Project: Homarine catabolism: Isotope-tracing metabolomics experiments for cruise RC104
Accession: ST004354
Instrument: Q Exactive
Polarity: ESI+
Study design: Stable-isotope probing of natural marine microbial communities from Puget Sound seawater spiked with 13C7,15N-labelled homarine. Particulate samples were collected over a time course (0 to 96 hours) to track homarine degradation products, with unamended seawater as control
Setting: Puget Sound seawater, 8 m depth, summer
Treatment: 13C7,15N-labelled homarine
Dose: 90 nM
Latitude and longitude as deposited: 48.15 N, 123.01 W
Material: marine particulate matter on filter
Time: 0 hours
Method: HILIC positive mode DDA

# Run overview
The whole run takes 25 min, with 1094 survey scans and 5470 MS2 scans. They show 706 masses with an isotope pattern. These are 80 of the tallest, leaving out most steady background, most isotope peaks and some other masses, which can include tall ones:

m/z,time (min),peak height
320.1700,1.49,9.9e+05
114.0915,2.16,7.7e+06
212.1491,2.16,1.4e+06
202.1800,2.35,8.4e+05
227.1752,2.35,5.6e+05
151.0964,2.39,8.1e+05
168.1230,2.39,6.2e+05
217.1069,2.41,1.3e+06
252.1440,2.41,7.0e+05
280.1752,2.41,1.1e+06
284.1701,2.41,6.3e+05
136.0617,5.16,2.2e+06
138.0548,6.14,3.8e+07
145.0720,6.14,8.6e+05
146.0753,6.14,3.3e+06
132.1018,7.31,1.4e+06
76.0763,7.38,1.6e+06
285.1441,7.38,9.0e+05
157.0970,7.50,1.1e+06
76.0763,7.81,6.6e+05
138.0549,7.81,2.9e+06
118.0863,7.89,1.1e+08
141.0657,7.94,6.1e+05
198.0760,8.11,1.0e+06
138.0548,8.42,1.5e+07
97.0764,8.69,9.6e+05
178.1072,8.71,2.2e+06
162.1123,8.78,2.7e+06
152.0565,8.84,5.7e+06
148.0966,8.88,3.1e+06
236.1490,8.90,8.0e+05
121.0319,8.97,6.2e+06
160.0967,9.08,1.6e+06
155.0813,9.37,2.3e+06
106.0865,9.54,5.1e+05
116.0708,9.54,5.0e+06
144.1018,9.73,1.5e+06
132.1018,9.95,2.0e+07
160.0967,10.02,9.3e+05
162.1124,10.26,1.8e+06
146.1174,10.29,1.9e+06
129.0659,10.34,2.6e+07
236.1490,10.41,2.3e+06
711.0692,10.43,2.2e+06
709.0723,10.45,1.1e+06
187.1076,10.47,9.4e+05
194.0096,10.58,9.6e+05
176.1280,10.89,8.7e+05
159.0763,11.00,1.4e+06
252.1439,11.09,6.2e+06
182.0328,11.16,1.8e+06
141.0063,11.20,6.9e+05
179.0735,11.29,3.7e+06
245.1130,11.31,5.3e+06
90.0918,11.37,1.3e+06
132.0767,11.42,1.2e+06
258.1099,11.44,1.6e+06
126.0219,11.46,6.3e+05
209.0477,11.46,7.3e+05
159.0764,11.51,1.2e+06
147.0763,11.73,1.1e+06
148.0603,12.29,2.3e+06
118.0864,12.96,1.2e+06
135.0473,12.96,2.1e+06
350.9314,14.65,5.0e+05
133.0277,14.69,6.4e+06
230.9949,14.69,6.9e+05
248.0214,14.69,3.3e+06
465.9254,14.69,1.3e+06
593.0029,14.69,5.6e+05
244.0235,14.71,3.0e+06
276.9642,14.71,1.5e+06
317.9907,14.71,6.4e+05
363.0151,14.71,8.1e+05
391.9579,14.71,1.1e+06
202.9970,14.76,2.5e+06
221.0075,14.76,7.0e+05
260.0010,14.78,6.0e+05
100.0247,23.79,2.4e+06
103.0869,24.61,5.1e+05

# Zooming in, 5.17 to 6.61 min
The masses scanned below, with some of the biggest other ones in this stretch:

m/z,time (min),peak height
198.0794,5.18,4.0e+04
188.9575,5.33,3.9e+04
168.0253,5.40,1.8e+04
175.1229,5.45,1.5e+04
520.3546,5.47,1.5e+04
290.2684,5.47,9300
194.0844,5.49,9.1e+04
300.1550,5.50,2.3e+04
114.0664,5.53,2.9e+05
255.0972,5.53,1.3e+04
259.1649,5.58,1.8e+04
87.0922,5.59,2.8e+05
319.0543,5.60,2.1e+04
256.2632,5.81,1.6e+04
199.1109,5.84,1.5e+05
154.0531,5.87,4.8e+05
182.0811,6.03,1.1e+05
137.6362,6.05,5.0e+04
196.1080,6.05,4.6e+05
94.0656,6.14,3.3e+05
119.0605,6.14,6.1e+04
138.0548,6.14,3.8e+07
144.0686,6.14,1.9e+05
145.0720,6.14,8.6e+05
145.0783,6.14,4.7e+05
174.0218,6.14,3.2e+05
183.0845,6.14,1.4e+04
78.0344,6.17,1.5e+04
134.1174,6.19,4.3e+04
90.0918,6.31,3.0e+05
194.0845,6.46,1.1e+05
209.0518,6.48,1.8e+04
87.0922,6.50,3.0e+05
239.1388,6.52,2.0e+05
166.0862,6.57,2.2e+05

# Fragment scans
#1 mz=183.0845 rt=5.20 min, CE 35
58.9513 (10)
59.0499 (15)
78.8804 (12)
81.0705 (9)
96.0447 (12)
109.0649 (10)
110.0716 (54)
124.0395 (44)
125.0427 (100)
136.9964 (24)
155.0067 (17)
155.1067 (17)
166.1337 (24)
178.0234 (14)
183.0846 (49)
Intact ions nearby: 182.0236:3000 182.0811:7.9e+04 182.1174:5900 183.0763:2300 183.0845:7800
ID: The ion is C9H12NO3+. What was isolated is the M+1 isotope of that ion. The spectrum may be mixed.

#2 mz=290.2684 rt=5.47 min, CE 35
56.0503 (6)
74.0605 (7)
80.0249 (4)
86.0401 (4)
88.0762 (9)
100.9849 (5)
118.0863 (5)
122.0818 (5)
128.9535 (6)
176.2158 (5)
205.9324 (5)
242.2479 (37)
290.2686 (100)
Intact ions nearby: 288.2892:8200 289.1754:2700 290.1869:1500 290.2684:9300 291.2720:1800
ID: Likely formula C16H35NO3 ([M+H]+, ion C16H36NO3+). Estimated probability 0.71. Class: Organonitrogen compounds.
Chance of each structure for C16H35NO3 [M+H]+:
- N,N-bis(2-hydroxyethyl)dodecan-1-amine oxide, CCCCCCCCCCCC[N+]([O-])(CCO)CCO: 0.40
- other: 0.60
Peaks:
- m/z 290.2686 C16H36NO3+ precursor
- m/z 242.2479 C15H32NO+ (loss of CH4O2)
- m/z 122.0818 C4H12NO3+
- m/z 118.0863 C5H12NO2+
- m/z 88.0762 C4H10NO+
- m/z 74.0605 C3H8NO+
- m/z 56.0503 C3H6N+

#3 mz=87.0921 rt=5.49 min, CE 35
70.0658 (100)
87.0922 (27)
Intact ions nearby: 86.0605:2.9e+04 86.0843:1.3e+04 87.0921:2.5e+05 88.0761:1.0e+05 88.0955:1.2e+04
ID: Likely formula C4H10N2 ([M+H]+, ion C4H11N2+). Estimated probability 0.85.
Chance of each structure for C4H10N2 [M+H]+:
- 2-methylprop-1-ene-1,1-diamine, CC(C)=C(N)N: 0.11
- 1-imino-2-methylpropan-2-amine, CC(C)(N)C=N: 0.04
- but-3-ene-1,1-diamine, C=CCC(N)N: 0.04
- 2-(methylideneamino)propan-2-amine, C=NC(C)(C)N: 0.04
- pyrrolidin-3-amine, NC1CCNC1: 0.03
- other: 0.74
Peaks:
- m/z 87.0922 C4H11N2+ precursor
- m/z 70.0658 C4H8N+ (loss of NH3)

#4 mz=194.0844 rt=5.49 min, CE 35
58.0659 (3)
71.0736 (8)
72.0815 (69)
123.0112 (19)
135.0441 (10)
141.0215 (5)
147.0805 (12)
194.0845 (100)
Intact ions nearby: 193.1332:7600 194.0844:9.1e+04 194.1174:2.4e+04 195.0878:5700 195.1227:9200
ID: Ion formula probably C7H16NO3S+. Estimated probability 0.77.
Peaks:
- m/z 194.0845 C7H16NO3S+ precursor
- m/z 123.0112 C3H7O3S+ (loss of C4H9N)
- m/z 72.0815 C4H10N+
- m/z 58.0659 C3H8N+

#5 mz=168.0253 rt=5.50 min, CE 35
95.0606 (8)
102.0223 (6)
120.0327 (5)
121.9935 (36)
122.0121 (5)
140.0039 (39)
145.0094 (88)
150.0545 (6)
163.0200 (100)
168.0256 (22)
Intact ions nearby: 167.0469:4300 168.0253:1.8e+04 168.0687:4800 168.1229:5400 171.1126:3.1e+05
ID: Reads as magnesium adduct ion (MgC4H6N3O3+). Estimated probability 0.63. The spectrum may be mixed.

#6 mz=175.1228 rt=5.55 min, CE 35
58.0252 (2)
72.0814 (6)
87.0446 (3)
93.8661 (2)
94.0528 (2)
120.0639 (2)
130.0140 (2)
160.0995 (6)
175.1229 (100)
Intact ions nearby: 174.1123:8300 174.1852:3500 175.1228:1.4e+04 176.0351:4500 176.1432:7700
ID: Ion formula probably C11H15N2+. Estimated probability 0.74.
Chance of each structure for C11H14N2 [M+H]+:
- 2-ethyl-5,5-dimethylimidazo[1,2-a]pyridine, CCc1cn2c(n1)C=C=CC2(C)C: 0.27
- 1-methyl-2-methylidene-3,4-dihydroquinolin-6-amine, C=C1CCc2cc(N)ccc2N1C: 0.03
- other: 0.70
Peaks:
- m/z 175.1229 C11H15N2+ precursor
- m/z 160.0995 C10H12N2+•
- m/z 94.0528 C5H6N2+•
- m/z 72.0814 C4H10N+

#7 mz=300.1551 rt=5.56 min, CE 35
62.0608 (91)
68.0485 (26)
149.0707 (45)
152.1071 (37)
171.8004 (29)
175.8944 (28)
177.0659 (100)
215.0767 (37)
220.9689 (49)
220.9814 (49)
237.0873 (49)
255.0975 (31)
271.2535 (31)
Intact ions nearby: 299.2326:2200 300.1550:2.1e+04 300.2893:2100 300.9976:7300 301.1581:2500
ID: Ion formula probably C13H22N3O5+. Another ion of the same compound would help confirm this.

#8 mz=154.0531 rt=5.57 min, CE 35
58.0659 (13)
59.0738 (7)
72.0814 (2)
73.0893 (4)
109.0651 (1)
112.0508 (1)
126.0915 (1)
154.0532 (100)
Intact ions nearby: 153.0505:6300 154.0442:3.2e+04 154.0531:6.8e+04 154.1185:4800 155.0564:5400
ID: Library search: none. No confident formula. By mass alone: 72.0814 C4H10N+.

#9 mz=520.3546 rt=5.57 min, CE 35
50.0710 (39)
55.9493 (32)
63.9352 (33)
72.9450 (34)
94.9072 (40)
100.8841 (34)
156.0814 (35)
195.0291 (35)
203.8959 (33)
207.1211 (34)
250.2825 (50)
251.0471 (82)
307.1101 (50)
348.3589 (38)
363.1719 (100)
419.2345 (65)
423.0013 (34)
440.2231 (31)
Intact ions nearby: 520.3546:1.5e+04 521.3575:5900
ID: Ion formula probably C30H51NO4P+. This scan alone may not settle the call. Some main peaks are unassigned, so the spectrum may be mixed.

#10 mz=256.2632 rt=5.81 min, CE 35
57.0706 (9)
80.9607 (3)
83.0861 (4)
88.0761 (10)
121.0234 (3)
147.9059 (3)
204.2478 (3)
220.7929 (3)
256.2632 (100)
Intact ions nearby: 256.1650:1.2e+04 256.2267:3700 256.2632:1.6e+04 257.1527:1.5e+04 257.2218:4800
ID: The ion is C16H34NO+. Estimated probability 0.98.
Chance of each structure for C16H33NO [M+H]+:
- 4-Dodecylmorpholine, CCCCCCCCCCCCN1CCOCC1: 0.20
- Palmitamide, CCCCCCCCCCCCCCCC(N)=O: 0.04
- other: 0.76
Peaks:
- m/z 256.2632 C16H34NO+ precursor
- m/z 88.0761 C4H10NO+
- m/z 83.0861 C6H11+
- m/z 57.0706 C4H9+

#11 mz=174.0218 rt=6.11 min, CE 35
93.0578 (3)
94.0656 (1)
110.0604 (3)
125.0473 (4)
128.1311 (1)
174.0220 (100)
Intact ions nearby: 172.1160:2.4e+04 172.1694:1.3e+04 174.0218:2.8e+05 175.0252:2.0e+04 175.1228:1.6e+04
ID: Likely formula C6H7NO3S ([M+H]+, ion C6H8NO3S+). Estimated probability 0.98.
Chance of each structure:
- 6-methylpyridine-3-sulfonic acid, Cc1ccc(S(=O)(=O)O)cn1 as [M+H]+: 0.10
- Metanilic acid, Nc1cccc(S(=O)(=O)O)c1 as [M+H]+: 0.08
- Sulfanilic acid, Nc1ccc(S(=O)(=O)O)cc1 as [M+H]+: 0.06
- 1-methylpyridin-1-ium-4-sulfonic acid, C[n+]1ccc(S(=O)(=O)O)cc1 as [M]+: 0.04
- other: 0.72
Peaks:
- m/z 174.0220 C6H8NO3S+ precursor
- m/z 125.0473 C6H7NO2+•
- m/z 110.0604 C6H8NO+ (loss of O2S)
- m/z 94.0656 C6H8N+ (loss of SO3)
- m/z 93.0578 C6H7N+•

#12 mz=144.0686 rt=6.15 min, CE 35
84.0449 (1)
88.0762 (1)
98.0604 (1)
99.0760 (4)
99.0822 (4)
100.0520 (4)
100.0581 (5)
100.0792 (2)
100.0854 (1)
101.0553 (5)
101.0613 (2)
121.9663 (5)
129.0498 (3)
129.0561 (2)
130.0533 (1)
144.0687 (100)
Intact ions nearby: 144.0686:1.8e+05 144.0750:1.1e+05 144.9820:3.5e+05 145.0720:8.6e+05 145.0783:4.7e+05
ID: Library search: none. No confident formula. Mass differences fit CO2 to 100.0792.

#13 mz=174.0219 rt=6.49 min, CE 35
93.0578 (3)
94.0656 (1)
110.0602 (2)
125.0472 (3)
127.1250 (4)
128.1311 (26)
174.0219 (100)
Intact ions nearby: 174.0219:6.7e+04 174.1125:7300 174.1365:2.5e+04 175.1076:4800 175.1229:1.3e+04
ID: Likely formula C6H7NO3S ([M+H]+, ion C6H8NO3S+).

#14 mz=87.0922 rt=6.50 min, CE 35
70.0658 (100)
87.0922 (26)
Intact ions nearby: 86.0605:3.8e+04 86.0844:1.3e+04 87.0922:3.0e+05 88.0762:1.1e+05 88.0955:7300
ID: Likely formula C4H10N2 ([M+H]+, ion C4H11N2+). Estimated probability 0.87.
Peaks:
- m/z 87.0922 C4H11N2+ precursor
- m/z 70.0658 C4H8N+ (loss of NH3)

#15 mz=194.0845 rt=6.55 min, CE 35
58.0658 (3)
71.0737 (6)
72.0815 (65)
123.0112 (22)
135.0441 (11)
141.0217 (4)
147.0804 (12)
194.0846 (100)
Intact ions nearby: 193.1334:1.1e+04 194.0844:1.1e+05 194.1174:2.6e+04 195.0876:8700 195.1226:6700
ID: Ion formula probably C7H16NO3S+. Estimated probability 0.77.
Peaks:
- m/z 194.0846 C7H16NO3S+ precursor
- m/z 123.0112 C3H7O3S+ (loss of C4H9N)
- m/z 72.0815 C4H10N+
- m/z 58.0658 C3H8N+

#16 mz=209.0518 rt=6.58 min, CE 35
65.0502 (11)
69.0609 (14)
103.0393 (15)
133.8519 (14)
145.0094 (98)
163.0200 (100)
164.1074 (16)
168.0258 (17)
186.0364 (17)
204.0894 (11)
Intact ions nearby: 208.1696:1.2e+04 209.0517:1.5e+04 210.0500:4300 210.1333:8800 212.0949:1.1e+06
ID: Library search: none. No confident formula. By mass alone: 103.0393 C4H7O3+.

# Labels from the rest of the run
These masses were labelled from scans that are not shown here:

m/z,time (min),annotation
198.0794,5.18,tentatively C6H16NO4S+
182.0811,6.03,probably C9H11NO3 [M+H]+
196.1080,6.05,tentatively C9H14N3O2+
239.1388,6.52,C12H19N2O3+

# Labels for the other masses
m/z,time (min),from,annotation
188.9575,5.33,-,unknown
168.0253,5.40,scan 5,probably a magnesium adduct ion
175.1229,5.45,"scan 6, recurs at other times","tentatively C11H15N2+ (perhaps background, or a peak's tail)"
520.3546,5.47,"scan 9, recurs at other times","tentatively C30H51NO4P+ (the spectrum may be mixed) (perhaps background, or a peak's tail)"
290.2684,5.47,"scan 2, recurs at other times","probably C16H35NO3 [M+H]+ (perhaps background, or a peak's tail)"
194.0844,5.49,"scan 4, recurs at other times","tentatively C7H16NO3S+ (perhaps background, or a peak's tail)"
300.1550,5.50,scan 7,tentatively C13H22N3O5+
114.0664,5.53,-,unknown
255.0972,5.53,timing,probably an in-source fragment of the molecule that gives 300.1550 (tentatively C13H22N3O5+)
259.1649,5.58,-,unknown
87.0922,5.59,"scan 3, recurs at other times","probably C4H10N2 [M+H]+ (perhaps background, or a peak's tail)"
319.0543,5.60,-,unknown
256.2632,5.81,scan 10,C16H34NO+
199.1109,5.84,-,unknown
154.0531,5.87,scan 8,unknown
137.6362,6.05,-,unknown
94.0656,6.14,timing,probably an in-source fragment of the molecule that gives 174.0218 (C6H7NO3S)
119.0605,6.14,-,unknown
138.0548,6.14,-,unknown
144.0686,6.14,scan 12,unknown
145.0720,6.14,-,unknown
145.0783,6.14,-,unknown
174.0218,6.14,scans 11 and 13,probably C6H7NO3S [M+H]+
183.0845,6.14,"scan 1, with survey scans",probably an isotope peak of 182.0811
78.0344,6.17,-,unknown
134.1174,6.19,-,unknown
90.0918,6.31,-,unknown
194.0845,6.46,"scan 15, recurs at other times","tentatively C7H16NO3S+ (perhaps background, or a peak's tail)"
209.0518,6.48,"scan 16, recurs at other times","unknown (perhaps background, or a peak's tail)"
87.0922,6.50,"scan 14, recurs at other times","probably C4H10N2 [M+H]+ (perhaps background, or a peak's tail)"
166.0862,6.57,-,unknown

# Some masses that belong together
- At 6.14 min, 2 masses probably come from one molecule, C6H7NO3S: 174.0218 [M+H]+ and 94.0656 fragment.